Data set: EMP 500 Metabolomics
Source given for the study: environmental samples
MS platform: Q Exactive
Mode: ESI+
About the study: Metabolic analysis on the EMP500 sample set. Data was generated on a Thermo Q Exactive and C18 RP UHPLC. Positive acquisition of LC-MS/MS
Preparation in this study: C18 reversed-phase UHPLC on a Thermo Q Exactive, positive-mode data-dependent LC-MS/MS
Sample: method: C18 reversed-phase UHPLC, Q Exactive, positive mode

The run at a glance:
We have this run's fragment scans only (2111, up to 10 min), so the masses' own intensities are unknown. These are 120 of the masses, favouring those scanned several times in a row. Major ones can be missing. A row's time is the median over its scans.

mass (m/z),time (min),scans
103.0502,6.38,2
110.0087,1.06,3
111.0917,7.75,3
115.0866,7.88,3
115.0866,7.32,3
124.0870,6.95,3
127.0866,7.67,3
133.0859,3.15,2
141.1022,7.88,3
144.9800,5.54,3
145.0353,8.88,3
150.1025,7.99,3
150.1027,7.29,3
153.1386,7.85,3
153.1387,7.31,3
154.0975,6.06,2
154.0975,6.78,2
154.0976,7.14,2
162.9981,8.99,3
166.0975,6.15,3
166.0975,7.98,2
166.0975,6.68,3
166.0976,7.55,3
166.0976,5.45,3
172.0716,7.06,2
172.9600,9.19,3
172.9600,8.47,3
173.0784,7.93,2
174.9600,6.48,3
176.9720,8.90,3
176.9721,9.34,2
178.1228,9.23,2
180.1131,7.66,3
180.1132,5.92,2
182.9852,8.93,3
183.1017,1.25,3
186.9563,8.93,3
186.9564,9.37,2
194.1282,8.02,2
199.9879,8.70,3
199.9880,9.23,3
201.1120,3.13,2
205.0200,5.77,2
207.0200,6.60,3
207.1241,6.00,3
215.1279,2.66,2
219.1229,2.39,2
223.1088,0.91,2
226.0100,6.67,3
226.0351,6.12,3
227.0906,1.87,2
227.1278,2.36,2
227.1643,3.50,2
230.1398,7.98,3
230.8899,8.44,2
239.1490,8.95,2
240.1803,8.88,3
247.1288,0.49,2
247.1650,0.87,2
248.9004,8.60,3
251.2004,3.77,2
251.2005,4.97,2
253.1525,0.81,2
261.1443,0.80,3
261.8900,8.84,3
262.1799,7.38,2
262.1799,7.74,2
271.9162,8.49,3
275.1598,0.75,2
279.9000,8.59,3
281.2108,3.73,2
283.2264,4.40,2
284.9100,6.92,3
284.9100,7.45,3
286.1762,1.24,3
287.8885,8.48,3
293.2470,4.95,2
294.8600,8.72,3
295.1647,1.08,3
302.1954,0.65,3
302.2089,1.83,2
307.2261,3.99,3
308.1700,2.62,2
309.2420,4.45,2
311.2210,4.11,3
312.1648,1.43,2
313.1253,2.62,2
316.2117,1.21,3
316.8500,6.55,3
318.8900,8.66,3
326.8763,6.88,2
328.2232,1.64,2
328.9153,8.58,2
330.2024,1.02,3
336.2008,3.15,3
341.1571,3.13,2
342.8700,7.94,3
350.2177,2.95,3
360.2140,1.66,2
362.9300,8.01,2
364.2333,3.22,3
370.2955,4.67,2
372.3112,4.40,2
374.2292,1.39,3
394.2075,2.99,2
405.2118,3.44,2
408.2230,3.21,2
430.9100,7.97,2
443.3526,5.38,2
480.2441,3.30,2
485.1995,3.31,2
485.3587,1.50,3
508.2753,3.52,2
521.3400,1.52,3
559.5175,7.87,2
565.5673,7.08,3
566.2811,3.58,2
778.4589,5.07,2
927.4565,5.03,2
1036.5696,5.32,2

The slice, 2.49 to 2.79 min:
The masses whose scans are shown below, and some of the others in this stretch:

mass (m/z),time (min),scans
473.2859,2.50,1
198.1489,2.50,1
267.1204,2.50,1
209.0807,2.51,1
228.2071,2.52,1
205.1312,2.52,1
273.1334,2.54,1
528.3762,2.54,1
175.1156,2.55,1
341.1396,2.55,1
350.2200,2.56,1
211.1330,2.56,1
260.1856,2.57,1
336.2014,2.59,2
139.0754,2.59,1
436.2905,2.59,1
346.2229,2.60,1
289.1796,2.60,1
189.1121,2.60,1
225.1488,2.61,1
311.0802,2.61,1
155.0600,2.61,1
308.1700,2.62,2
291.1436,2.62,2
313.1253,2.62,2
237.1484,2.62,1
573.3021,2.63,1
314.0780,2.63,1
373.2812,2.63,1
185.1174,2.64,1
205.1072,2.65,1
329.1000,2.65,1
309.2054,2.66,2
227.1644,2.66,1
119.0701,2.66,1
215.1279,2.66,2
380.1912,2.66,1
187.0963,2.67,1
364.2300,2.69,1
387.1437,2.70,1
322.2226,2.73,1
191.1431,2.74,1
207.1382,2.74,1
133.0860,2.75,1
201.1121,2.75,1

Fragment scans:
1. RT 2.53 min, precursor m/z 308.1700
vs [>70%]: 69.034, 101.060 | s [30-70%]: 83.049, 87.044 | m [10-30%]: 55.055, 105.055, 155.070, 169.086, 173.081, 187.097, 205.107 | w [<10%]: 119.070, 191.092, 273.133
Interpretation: Likely formula C13H22O7 ([M+NH4]+, ion C13H26NO7+).
Assigned peaks: m/z 205.107 C9H17O5+ | m/z 191.092 C8H15O5+ | m/z 187.097 C9H15O4+ | m/z 173.081 C8H13O4+ | m/z 169.086 C9H13O3+ | m/z 155.070 C8H11O3+ | m/z 119.070 C5H11O3+ | m/z 105.055 C4H9O3+ | m/z 101.060 C5H9O2+ | m/z 87.044 C4H7O2+ | m/z 83.049 C5H7O+ | m/z 69.034 C4H5O+ | m/z 55.055 C4H7+
Structure candidates for C13H22O7 [M+NH4]+, most likely first: 0.12 COC(=O)CC(C)OC(=O)CC(C)OC(=O)CC(C)O | 0.04 3-[3-(4-hydroxybutanoyloxy)pentanoyloxy]butanoic acid, CCC(CC(=O)OC(C)CC(=O)O)OC(=O)CCCO | 0.84 not listed

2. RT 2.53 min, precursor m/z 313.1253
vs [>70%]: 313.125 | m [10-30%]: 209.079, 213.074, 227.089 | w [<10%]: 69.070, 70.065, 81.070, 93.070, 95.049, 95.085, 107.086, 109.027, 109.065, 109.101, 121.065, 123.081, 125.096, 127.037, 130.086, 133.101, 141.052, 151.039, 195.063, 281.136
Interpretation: Elutes with scan 1, and the two masses fit one molecule, C13H22O7, as [M+NH4]+ there and [M+Na]+ here. The ion is then C13H22NaO7+.
Assigned peaks: m/z 313.125 C13H22NaO7+ (precursor) | m/z 227.089 C9H16NaO5+ (loss of C4H6O2) | m/z 213.074 C8H14NaO5+ | m/z 209.079 C9H14NaO4+ | m/z 195.063 C8H12NaO4+ | m/z 151.039 C8H7O3+ | m/z 141.052 C5H10NaO3+ | m/z 127.037 C4H8NaO3+ | m/z 123.081 C8H11O+ | m/z 109.101 C8H13+ | m/z 109.027 C4H6NaO2+ | m/z 107.086 C8H11+ | m/z 95.085 C7H11+ | m/z 81.070 C6H9+ | m/z 69.070 C5H9+
Structure candidates for C13H22O7 [M+Na]+, most likely first: 0.13 COC(=O)CC(C)OC(=O)CC(C)OC(=O)CC(C)O | 0.87 not listed

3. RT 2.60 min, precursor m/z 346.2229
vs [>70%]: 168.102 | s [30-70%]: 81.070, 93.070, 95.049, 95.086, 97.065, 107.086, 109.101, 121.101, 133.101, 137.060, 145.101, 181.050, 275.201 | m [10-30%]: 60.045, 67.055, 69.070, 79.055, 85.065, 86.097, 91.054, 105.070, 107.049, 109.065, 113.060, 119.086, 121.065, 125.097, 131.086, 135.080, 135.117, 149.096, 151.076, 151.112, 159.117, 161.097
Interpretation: Tentative composition C17H32NO6+. This scan alone may not settle the call.
Assigned peaks: m/z 181.050 C9H9O4+ | m/z 168.102 C9H14NO2+ | m/z 161.097 C11H13O+ | m/z 159.117 C12H15+ | m/z 151.112 C10H15O+ | m/z 151.076 C9H11O2+ | m/z 149.096 C10H13O+ | m/z 145.101 C11H13+ | m/z 137.060 C8H9O2+ | m/z 135.117 C10H15+ | m/z 135.080 C9H11O+ | m/z 133.101 C10H13+ | m/z 131.086 C10H11+ | m/z 125.097 C8H13O+ | m/z 121.101 C9H13+ | m/z 121.065 C8H9O+ | m/z 119.086 C9H11+ | m/z 113.060 C6H9O2+ | m/z 109.101 C8H13+ | m/z 109.065 C7H9O+ | m/z 107.086 C8H11+ | m/z 107.049 C7H7O+ | m/z 105.070 C8H9+ | m/z 97.065 C6H9O+ | m/z 95.086 C7H11+ | m/z 95.049 C6H7O+ | m/z 93.070 C7H9+ | m/z 91.054 C7H7+ | m/z 85.065 C5H9O+ | m/z 81.070 C6H9+ | m/z 79.055 C6H7+ | m/z 69.070 C5H9+ | m/z 67.055 C5H7+

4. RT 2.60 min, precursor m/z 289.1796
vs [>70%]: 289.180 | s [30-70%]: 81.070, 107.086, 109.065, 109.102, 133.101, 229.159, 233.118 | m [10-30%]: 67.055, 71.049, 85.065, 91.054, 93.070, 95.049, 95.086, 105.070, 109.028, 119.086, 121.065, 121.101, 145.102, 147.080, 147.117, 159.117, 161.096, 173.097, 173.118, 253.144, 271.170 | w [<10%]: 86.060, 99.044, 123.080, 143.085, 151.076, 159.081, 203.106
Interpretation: Composition C18H25O3+; not identified further.
Assigned peaks: m/z 289.180 C18H25O3+ (precursor) | m/z 271.170 C18H23O2+ (loss of H2O) | m/z 233.118 C14H17O3+ (loss of C4H8) | m/z 229.159 C16H21O+ (loss of C2H4O2) | m/z 203.106 C13H15O2+ (loss of C5H10O) | m/z 173.118 C9H17O3+ | m/z 173.097 C12H13O+ | m/z 161.096 C11H13O+ | m/z 159.117 C12H15+ | m/z 159.081 C11H11O+ | m/z 151.076 C9H11O2+ | m/z 147.117 C11H15+ | m/z 147.080 C10H11O+ | m/z 145.102 C11H13+ | m/z 143.085 C11H11+ | m/z 133.101 C10H13+ | m/z 123.080 C8H11O+ | m/z 121.101 C9H13+ | m/z 121.065 C8H9O+ | m/z 119.086 C9H11+ | m/z 109.102 C8H13+ | m/z 109.065 C7H9O+ | m/z 109.028 C6H5O2+ | m/z 107.086 C8H11+ | m/z 105.070 C8H9+ | m/z 99.044 C5H7O2+ | m/z 95.086 C7H11+ | m/z 95.049 C6H7O+ | m/z 93.070 C7H9+ | m/z 91.054 C7H7+ | m/z 85.065 C5H9O+ | m/z 81.070 C6H9+ | m/z 71.049 C4H7O+ | m/z 67.055 C5H7+

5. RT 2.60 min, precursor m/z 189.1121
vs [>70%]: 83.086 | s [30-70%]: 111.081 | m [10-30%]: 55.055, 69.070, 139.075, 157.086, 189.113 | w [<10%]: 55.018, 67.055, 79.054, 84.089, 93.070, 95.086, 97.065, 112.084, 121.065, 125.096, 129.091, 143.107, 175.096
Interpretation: Tentatively Suberic acid monomethyl ester, COC(=O)CCCCCCC(=O)O (C9H16O4, [M+H]+).
Assigned peaks: m/z 189.113 C9H17O4+ (precursor) | m/z 157.086 C8H13O3+ (loss of CH4O) | m/z 143.107 C8H15O2+ (loss of CH2O2) | m/z 139.075 C8H11O2+ | m/z 129.091 C7H13O2+ (loss of C2H4O2) | m/z 111.081 C7H11O+ (loss of C2H6O3) | m/z 95.086 C7H11+ (loss of C2H6O4) | m/z 93.070 C7H9+ | m/z 83.086 C6H11+ | m/z 69.070 C5H9+ | m/z 55.055 C4H7+
Structure candidates for C9H16O4 [M+H]+, most likely first: 0.58 Suberic acid monomethyl ester, COC(=O)CCCCCCC(=O)O | 0.10 Azelaic acid, O=C(O)CCCCCCCC(=O)O | 0.32 not listed

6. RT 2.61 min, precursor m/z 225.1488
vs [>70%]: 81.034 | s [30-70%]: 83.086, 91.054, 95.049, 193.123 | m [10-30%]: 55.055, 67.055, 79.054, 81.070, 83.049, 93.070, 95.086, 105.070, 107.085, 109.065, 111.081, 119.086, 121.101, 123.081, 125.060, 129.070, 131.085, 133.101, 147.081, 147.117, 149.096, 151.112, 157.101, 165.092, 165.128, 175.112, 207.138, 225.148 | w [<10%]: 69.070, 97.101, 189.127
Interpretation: Composition C13H21O3+; not identified further.
Assigned peaks: m/z 225.148 C13H21O3+ (precursor) | m/z 207.138 C13H19O2+ (loss of H2O) | m/z 193.123 C12H17O2+ (loss of CH4O) | m/z 189.127 C13H17O+ (loss of 2 H2O) | m/z 175.112 C12H15O+ | m/z 165.128 C11H17O+ (loss of C2H4O2) | m/z 165.092 C10H13O2+ (loss of C3H8O) | m/z 157.101 C12H13+ | m/z 151.112 C10H15O+ (loss of C3H6O2) | m/z 149.096 C10H13O+ (loss of C3H8O2) | m/z 147.117 C11H15+ (loss of C2H6O3) | m/z 147.081 C10H11O+ | m/z 133.101 C10H13+ (loss of C3H8O3) | m/z 131.085 C10H11+ | m/z 129.070 C10H9+ | m/z 125.060 C7H9O2+ | m/z 123.081 C8H11O+ | m/z 121.101 C9H13+ | m/z 119.086 C9H11+ | m/z 111.081 C7H11O+ | m/z 109.065 C7H9O+ | m/z 107.085 C8H11+ | m/z 105.070 C8H9+ | m/z 97.101 C7H13+ | m/z 95.086 C7H11+ | m/z 95.049 C6H7O+ | m/z 93.070 C7H9+ | m/z 91.054 C7H7+ | m/z 83.086 C6H11+ | m/z 83.049 C5H7O+ | m/z 81.070 C6H9+ | m/z 81.034 C5H5O+ | m/z 79.054 C6H7+ | m/z 69.070 C5H9+ | m/z 67.055 C5H7+ | m/z 55.055 C4H7+

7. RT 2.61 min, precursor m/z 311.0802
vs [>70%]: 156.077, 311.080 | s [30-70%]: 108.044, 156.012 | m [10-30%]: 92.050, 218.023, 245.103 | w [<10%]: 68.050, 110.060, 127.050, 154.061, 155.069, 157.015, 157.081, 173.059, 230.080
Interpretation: Level 2: Sulfadimethoxine | C12H14N4O4S | [M+H]+ | COc1cc(NS(=O)(=O)c2ccc(N)cc2)nc(OC)n1 The isomer Sulfadoxine (COc1ncnc(NS(=O)(=O)c2ccc(N)cc2)c1OC) fits about as well.
Assigned peaks: m/z 311.080 C12H15N4O4S+ (precursor) | m/z 245.103 C12H13N4O2+ (loss of H2O2S) | m/z 218.023 C6H8N3O4S+ (loss of C6H7N) | m/z 156.077 C6H10N3O2+ | m/z 156.012 C6H6NO2S+ | m/z 154.061 C6H8N3O2+ | m/z 127.050 C5H7N2O2+ | m/z 110.060 C6H8NO+ | m/z 108.044 C6H6NO+ | m/z 92.050 C6H6N+

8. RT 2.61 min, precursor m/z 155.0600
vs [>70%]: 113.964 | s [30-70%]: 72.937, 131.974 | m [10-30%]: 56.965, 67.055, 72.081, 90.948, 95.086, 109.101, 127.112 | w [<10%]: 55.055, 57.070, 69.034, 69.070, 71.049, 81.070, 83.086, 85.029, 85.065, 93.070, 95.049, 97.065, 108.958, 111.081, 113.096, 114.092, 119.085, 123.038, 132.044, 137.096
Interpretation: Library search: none. No confident formula. By mass alone: 81.070 C6H9+, 72.081 C4H10N+.

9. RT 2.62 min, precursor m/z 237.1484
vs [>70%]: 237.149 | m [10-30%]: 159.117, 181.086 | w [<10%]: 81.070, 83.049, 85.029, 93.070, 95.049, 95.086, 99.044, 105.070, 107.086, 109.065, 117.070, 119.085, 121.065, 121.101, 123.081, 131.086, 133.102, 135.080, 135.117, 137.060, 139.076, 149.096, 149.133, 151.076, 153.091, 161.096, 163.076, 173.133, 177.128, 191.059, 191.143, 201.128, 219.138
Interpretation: Likely formula C14H20O3 ([M+H]+, ion C14H21O3+).
Assigned peaks: m/z 237.149 C14H21O3+ (precursor) | m/z 219.138 C14H19O2+ (loss of H2O) | m/z 201.128 C14H17O+ (loss of 2 H2O) | m/z 191.143 C13H19O+ (loss of CH2O2) | m/z 181.086 C10H13O3+ (loss of C4H8) | m/z 177.128 C12H17O+ (loss of C2H4O2) | m/z 173.133 C13H17+ (loss of CH2O2 + H2O) | m/z 163.076 C10H11O2+ (loss of C4H10O) | m/z 161.096 C11H13O+ (loss of C3H8O2) | m/z 159.117 C12H15+ (loss of C2H6O3) | m/z 153.091 C9H13O2+ (loss of C5H8O) | m/z 151.076 C9H11O2+ (loss of C5H10O) | m/z 149.133 C11H17+ (loss of C3H4O3) | m/z 149.096 C10H13O+ (loss of C4H8O2) | m/z 139.076 C8H11O2+ (loss of C6H10O) | m/z 137.060 C8H9O2+ | m/z 135.117 C10H15+ | m/z 135.080 C9H11O+ | m/z 133.102 C10H13+ | m/z 131.086 C10H11+ | m/z 123.081 C8H11O+ | m/z 121.101 C9H13+ | m/z 121.065 C8H9O+ | m/z 119.085 C9H11+ | m/z 117.070 C9H9+ | m/z 109.065 C7H9O+ | m/z 107.086 C8H11+ | m/z 105.070 C8H9+ | m/z 99.044 C5H7O2+ | m/z 95.086 C7H11+ | m/z 95.049 C6H7O+ | m/z 93.070 C7H9+ | m/z 85.029 C4H5O2+ | m/z 83.049 C5H7O+ | m/z 81.070 C6H9+

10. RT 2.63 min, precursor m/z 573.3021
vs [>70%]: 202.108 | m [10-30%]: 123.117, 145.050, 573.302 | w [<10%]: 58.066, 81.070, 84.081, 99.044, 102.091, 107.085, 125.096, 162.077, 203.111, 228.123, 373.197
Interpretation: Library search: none. Formula candidates: C27H45N2O11+ 0.12. By mass alone: 123.117 C9H15+, 81.070 C6H9+.

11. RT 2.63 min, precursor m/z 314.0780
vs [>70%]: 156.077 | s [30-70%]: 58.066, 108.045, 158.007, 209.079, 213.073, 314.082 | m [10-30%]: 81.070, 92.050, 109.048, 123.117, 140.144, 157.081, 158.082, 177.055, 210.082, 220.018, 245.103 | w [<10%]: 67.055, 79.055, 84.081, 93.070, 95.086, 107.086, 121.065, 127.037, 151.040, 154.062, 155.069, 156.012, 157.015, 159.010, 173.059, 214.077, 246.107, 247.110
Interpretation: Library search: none. No confident formula. By mass alone: 123.117 C9H15+, 107.086 C8H11+, 95.086 C7H11+, 92.050 C6H6N+, 84.081 C5H10N+, 81.070 C6H9+, 67.055 C5H7+, 58.066 C3H8N+.

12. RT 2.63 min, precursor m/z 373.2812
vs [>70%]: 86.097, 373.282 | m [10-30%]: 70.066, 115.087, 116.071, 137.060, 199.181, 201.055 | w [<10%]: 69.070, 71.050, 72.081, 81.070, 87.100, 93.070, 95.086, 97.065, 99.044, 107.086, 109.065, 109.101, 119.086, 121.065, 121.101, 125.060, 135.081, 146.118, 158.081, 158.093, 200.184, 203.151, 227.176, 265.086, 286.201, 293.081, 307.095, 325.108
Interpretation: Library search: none. Formula candidates: C18H37N4O4+ 0.18. By mass alone: 121.101 C9H13+, 119.086 C9H11+, 116.071 C5H10NO2+, 115.087 C5H11N2O+, 109.101 C8H13+, 107.086 C8H11+, 95.086 C7H11+, 93.070 C7H9+, 86.097 C5H12N+, 81.070 C6H9+, 72.081 C4H10N+, 71.050 C4H7O+, 70.066 C4H8N+, 69.070 C5H9+. Possible markers: 86.097 (leucine or isoleucine immonium), 70.066 (proline immonium).

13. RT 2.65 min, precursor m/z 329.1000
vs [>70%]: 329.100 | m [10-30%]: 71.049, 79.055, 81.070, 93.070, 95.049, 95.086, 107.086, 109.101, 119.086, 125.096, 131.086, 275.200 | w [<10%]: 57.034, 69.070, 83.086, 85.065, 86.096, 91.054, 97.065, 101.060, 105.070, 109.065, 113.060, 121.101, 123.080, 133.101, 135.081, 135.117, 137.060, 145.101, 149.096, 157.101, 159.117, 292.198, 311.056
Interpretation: Elutes with scan 1, and the two masses fit one molecule, C13H22O7, as [M+NH4]+ there and [M+K]+ here. From this scan alone: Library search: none. No confident formula. By mass alone: 159.117 C12H15+, 157.101 C12H13+, 145.101 C11H13+, 135.117 C10H15+, 133.101 C10H13+, 131.086 C10H11+, 121.101 C9H13+, 119.086 C9H11+, 109.101 C8H13+, 107.086 C8H11+, 105.070 C8H9+, 95.086 C7H11+, 93.070 C7H9+, 91.054 C7H7+, 86.096 C5H12N+, 83.086 C6H11+, 81.070 C6H9+, 79.055 C6H7+, 69.070 C5H9+, 57.034 C3H5O+. Possible markers: 91.054 (benzyl or tropylium), 86.096 (leucine or isoleucine immonium).

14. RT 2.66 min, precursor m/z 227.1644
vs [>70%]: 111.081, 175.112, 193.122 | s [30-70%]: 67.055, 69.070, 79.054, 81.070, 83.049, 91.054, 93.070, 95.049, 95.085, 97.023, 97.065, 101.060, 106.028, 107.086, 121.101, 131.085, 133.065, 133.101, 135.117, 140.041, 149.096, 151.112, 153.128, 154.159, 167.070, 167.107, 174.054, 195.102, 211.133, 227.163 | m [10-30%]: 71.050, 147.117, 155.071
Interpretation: Likely formula C13H22O3 ([M+H]+, ion C13H23O3+).
Assigned peaks: m/z 227.163 C13H23O3+ (precursor) | m/z 211.133 C12H19O3+ (loss of CH4) | m/z 193.122 C12H17O2+ | m/z 175.112 C12H15O+ | m/z 167.107 C10H15O2+ (loss of C3H8O) | m/z 155.071 C8H11O3+ (loss of C5H12) | m/z 153.128 C10H17O+ (loss of C3H6O2) | m/z 151.112 C10H15O+ (loss of C3H8O2) | m/z 149.096 C10H13O+ | m/z 147.117 C11H15+ | m/z 135.117 C10H15+ (loss of C3H8O3) | m/z 133.101 C10H13+ | m/z 131.085 C10H11+ | m/z 121.101 C9H13+ | m/z 111.081 C7H11O+ | m/z 107.086 C8H11+ | m/z 101.060 C5H9O2+ | m/z 97.065 C6H9O+ | m/z 95.085 C7H11+ | m/z 95.049 C6H7O+ | m/z 93.070 C7H9+ | m/z 91.054 C7H7+ | m/z 83.049 C5H7O+ | m/z 81.070 C6H9+ | m/z 79.054 C6H7+ | m/z 71.050 C4H7O+ | m/z 69.070 C5H9+ | m/z 67.055 C5H7+
Structure candidates for C13H22O3 [M+H]+, most likely first: 0.46 Methyl dihydrojasmonate, CCCCCC1C(=O)CCC1CC(=O)OC | 0.54 not listed

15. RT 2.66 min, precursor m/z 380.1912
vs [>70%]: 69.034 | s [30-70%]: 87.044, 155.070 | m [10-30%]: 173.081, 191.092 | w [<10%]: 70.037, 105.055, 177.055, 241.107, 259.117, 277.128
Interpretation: Likely CC(O)CC(=O)OC(C)CC(=O)OC(C)CC(=O)OC(C)CC(=O)O (C16H26O9, [M+NH4]+). Class: Carboxylic acids and derivatives.
Assigned peaks: m/z 277.128 C12H21O7+ | m/z 259.117 C12H19O6+ | m/z 191.092 C8H15O5+ | m/z 177.055 C10H9O3+ | m/z 173.081 C8H13O4+ | m/z 155.070 C8H11O3+ | m/z 105.055 C4H9O3+ | m/z 87.044 C4H7O2+ | m/z 69.034 C4H5O+
Structure candidates for C16H26O9 [M+NH4]+, most likely first: 0.78 CC(O)CC(=O)OC(C)CC(=O)OC(C)CC(=O)OC(C)CC(=O)O | 0.22 not listed

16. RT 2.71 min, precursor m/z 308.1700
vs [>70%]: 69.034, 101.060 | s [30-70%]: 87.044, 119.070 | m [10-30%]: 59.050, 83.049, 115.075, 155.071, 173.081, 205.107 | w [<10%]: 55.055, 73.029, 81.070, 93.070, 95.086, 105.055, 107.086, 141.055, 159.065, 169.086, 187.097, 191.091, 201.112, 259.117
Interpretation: Likely formula C13H22O7 ([M+NH4]+, ion C13H26NO7+).
Assigned peaks: m/z 205.107 C9H17O5+ | m/z 191.091 C8H15O5+ | m/z 187.097 C9H15O4+ | m/z 173.081 C8H13O4+ | m/z 155.071 C8H11O3+ | m/z 141.055 C7H9O3+ | m/z 119.070 C5H11O3+ | m/z 115.075 C6H11O2+ | m/z 105.055 C4H9O3+ | m/z 101.060 C5H9O2+ | m/z 87.044 C4H7O2+ | m/z 83.049 C5H7O+ | m/z 69.034 C4H5O+ | m/z 59.050 C3H7O+ | m/z 55.055 C4H7+
Structure candidates for C13H22O7 [M+NH4]+, most likely first: 0.11 COC(=O)CC(C)OC(=O)CC(C)OC(=O)CC(C)O | 0.89 not listed

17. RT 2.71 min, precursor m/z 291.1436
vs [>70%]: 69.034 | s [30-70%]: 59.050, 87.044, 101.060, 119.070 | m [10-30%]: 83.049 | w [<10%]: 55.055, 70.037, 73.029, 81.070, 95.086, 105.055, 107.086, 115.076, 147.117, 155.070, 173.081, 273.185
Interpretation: Comes out with scan 1, and together they fit one molecule, C13H22O7, as [M+NH4]+ there and [M+H]+ here. Tentatively COC(=O)CC(C)OC(=O)CC(C)OC(=O)CC(C)O (C13H22O7, [M+H]+).
Assigned peaks: m/z 155.070 C8H11O3+ | m/z 119.070 C5H11O3+ | m/z 115.076 C6H11O2+ | m/z 105.055 C4H9O3+ | m/z 101.060 C5H9O2+ | m/z 87.044 C4H7O2+ | m/z 83.049 C5H7O+ | m/z 69.034 C4H5O+ | m/z 59.050 C3H7O+ | m/z 55.055 C4H7+
Structure candidates for C13H22O7 [M+H]+, most likely first: 0.52 COC(=O)CC(C)OC(=O)CC(C)OC(=O)CC(C)O | 0.04 3-[3-(4-hydroxybutanoyloxy)pentanoyloxy]butanoic acid, CCC(CC(=O)OC(C)CC(=O)O)OC(=O)CCCO | 0.44 not listed

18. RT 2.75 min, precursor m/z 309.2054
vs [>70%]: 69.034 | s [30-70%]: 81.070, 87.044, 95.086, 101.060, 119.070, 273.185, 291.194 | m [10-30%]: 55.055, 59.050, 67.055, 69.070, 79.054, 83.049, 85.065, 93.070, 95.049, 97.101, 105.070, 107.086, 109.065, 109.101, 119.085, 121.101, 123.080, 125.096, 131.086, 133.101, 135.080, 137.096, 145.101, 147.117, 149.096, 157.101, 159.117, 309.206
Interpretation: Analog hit: FA 18:3;O2 | [M+H-H2O]+ | delta +15.9949 | +O. (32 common, 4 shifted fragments) That gives C18H29O4+. Treat the relationship as a lead only.
Assigned peaks: m/z 309.206 C18H29O4+ (precursor) | m/z 291.194 C18H27O3+ (loss of H2O) | m/z 159.117 C12H15+ | m/z 157.101 C12H13+ | m/z 149.096 C10H13O+ | m/z 147.117 C11H15+ | m/z 145.101 C11H13+ | m/z 137.096 C9H13O+ | m/z 135.080 C9H11O+ | m/z 133.101 C10H13+ | m/z 131.086 C10H11+ | m/z 125.096 C8H13O+ | m/z 123.080 C8H11O+ | m/z 121.101 C9H13+ | m/z 119.085 C9H11+ | m/z 109.101 C8H13+ | m/z 109.065 C7H9O+ | m/z 107.086 C8H11+ | m/z 105.070 C8H9+ | m/z 101.060 C5H9O2+ | m/z 97.101 C7H13+ | m/z 95.086 C7H11+ | m/z 95.049 C6H7O+ | m/z 93.070 C7H9+ | m/z 87.044 C4H7O2+ | m/z 85.065 C5H9O+ | m/z 83.049 C5H7O+ | m/z 81.070 C6H9+ | m/z 79.054 C6H7+ | m/z 69.070 C5H9+ | m/z 69.034 C4H5O+ | m/z 67.055 C5H7+ | m/z 55.055 C4H7+

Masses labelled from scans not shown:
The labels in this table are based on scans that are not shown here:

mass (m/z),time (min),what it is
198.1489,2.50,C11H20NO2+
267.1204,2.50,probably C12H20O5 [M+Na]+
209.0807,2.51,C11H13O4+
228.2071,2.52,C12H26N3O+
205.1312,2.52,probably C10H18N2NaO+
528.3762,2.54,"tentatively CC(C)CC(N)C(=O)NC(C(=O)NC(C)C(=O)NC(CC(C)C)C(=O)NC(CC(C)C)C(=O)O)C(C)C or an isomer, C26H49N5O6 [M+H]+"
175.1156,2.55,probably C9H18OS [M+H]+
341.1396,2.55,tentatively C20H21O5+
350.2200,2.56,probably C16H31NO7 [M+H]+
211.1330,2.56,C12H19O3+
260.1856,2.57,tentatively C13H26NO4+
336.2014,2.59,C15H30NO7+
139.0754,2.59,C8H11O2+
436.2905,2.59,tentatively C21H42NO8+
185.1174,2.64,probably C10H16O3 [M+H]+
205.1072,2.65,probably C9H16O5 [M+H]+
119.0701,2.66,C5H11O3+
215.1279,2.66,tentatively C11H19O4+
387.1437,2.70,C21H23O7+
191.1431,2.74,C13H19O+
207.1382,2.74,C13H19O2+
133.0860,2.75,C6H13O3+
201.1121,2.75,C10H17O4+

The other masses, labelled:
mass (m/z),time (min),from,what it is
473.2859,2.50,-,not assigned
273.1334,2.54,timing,probably [M+H-H2O]+ of the molecule that gives 291.1436 (tentatively COC(=O)CC(C)OC(=O)CC(C)OC(=O)CC(C)O)
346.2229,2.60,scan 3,tentatively C17H32NO6+
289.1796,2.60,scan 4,C18H25O3+
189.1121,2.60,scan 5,"tentatively Suberic acid monomethyl ester, C9H16O4 [M+H]+"
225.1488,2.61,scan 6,C13H21O3+
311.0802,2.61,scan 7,"putatively Sulfadimethoxine or an isomer, C12H14N4O4S [M+H]+, often an added standard"
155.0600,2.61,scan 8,not assigned
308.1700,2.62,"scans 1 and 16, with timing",probably [M+NH4]+ of the molecule that gives 291.1436 (tentatively COC(=O)CC(C)OC(=O)CC(C)OC(=O)CC(C)O)
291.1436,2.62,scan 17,"tentatively COC(=O)CC(C)OC(=O)CC(C)OC(=O)CC(C)O, C13H22O7 [M+H]+"
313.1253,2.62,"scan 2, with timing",probably [M+Na]+ of the molecule that gives 291.1436 (tentatively COC(=O)CC(C)OC(=O)CC(C)OC(=O)CC(C)O)
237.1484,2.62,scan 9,probably C14H20O3 [M+H]+
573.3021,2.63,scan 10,not assigned
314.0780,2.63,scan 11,not assigned
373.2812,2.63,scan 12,not assigned
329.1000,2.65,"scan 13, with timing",probably [M+K]+ of the molecule that gives 291.1436 (tentatively COC(=O)CC(C)OC(=O)CC(C)OC(=O)CC(C)O)
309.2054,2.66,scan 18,C18H29O4+
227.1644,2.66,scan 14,probably C13H22O3 [M+H]+
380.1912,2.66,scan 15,"likely CC(O)CC(=O)OC(C)CC(=O)OC(C)CC(=O)OC(C)CC(=O)O, C16H26O9 [M+NH4]+"
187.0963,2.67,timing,probably [M+H-H2O]+ of the molecule that gives 205.1072 (C9H16O5)
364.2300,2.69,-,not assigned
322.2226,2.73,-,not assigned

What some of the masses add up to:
- At 2.62 min, 5 masses probably come from one molecule, tentatively COC(=O)CC(C)OC(=O)CC(C)OC(=O)CC(C)O (C13H22O7): 291.1436 [M+H]+, 313.1253 [M+Na]+, 308.1700 [M+NH4]+, 329.1000 [M+K]+ and 273.1334 [M+H-H2O]+.
- At 2.65 min, 2 masses probably come from one molecule, C9H16O5: 205.1072 [M+H]+ and 187.0963 [M+H-H2O]+.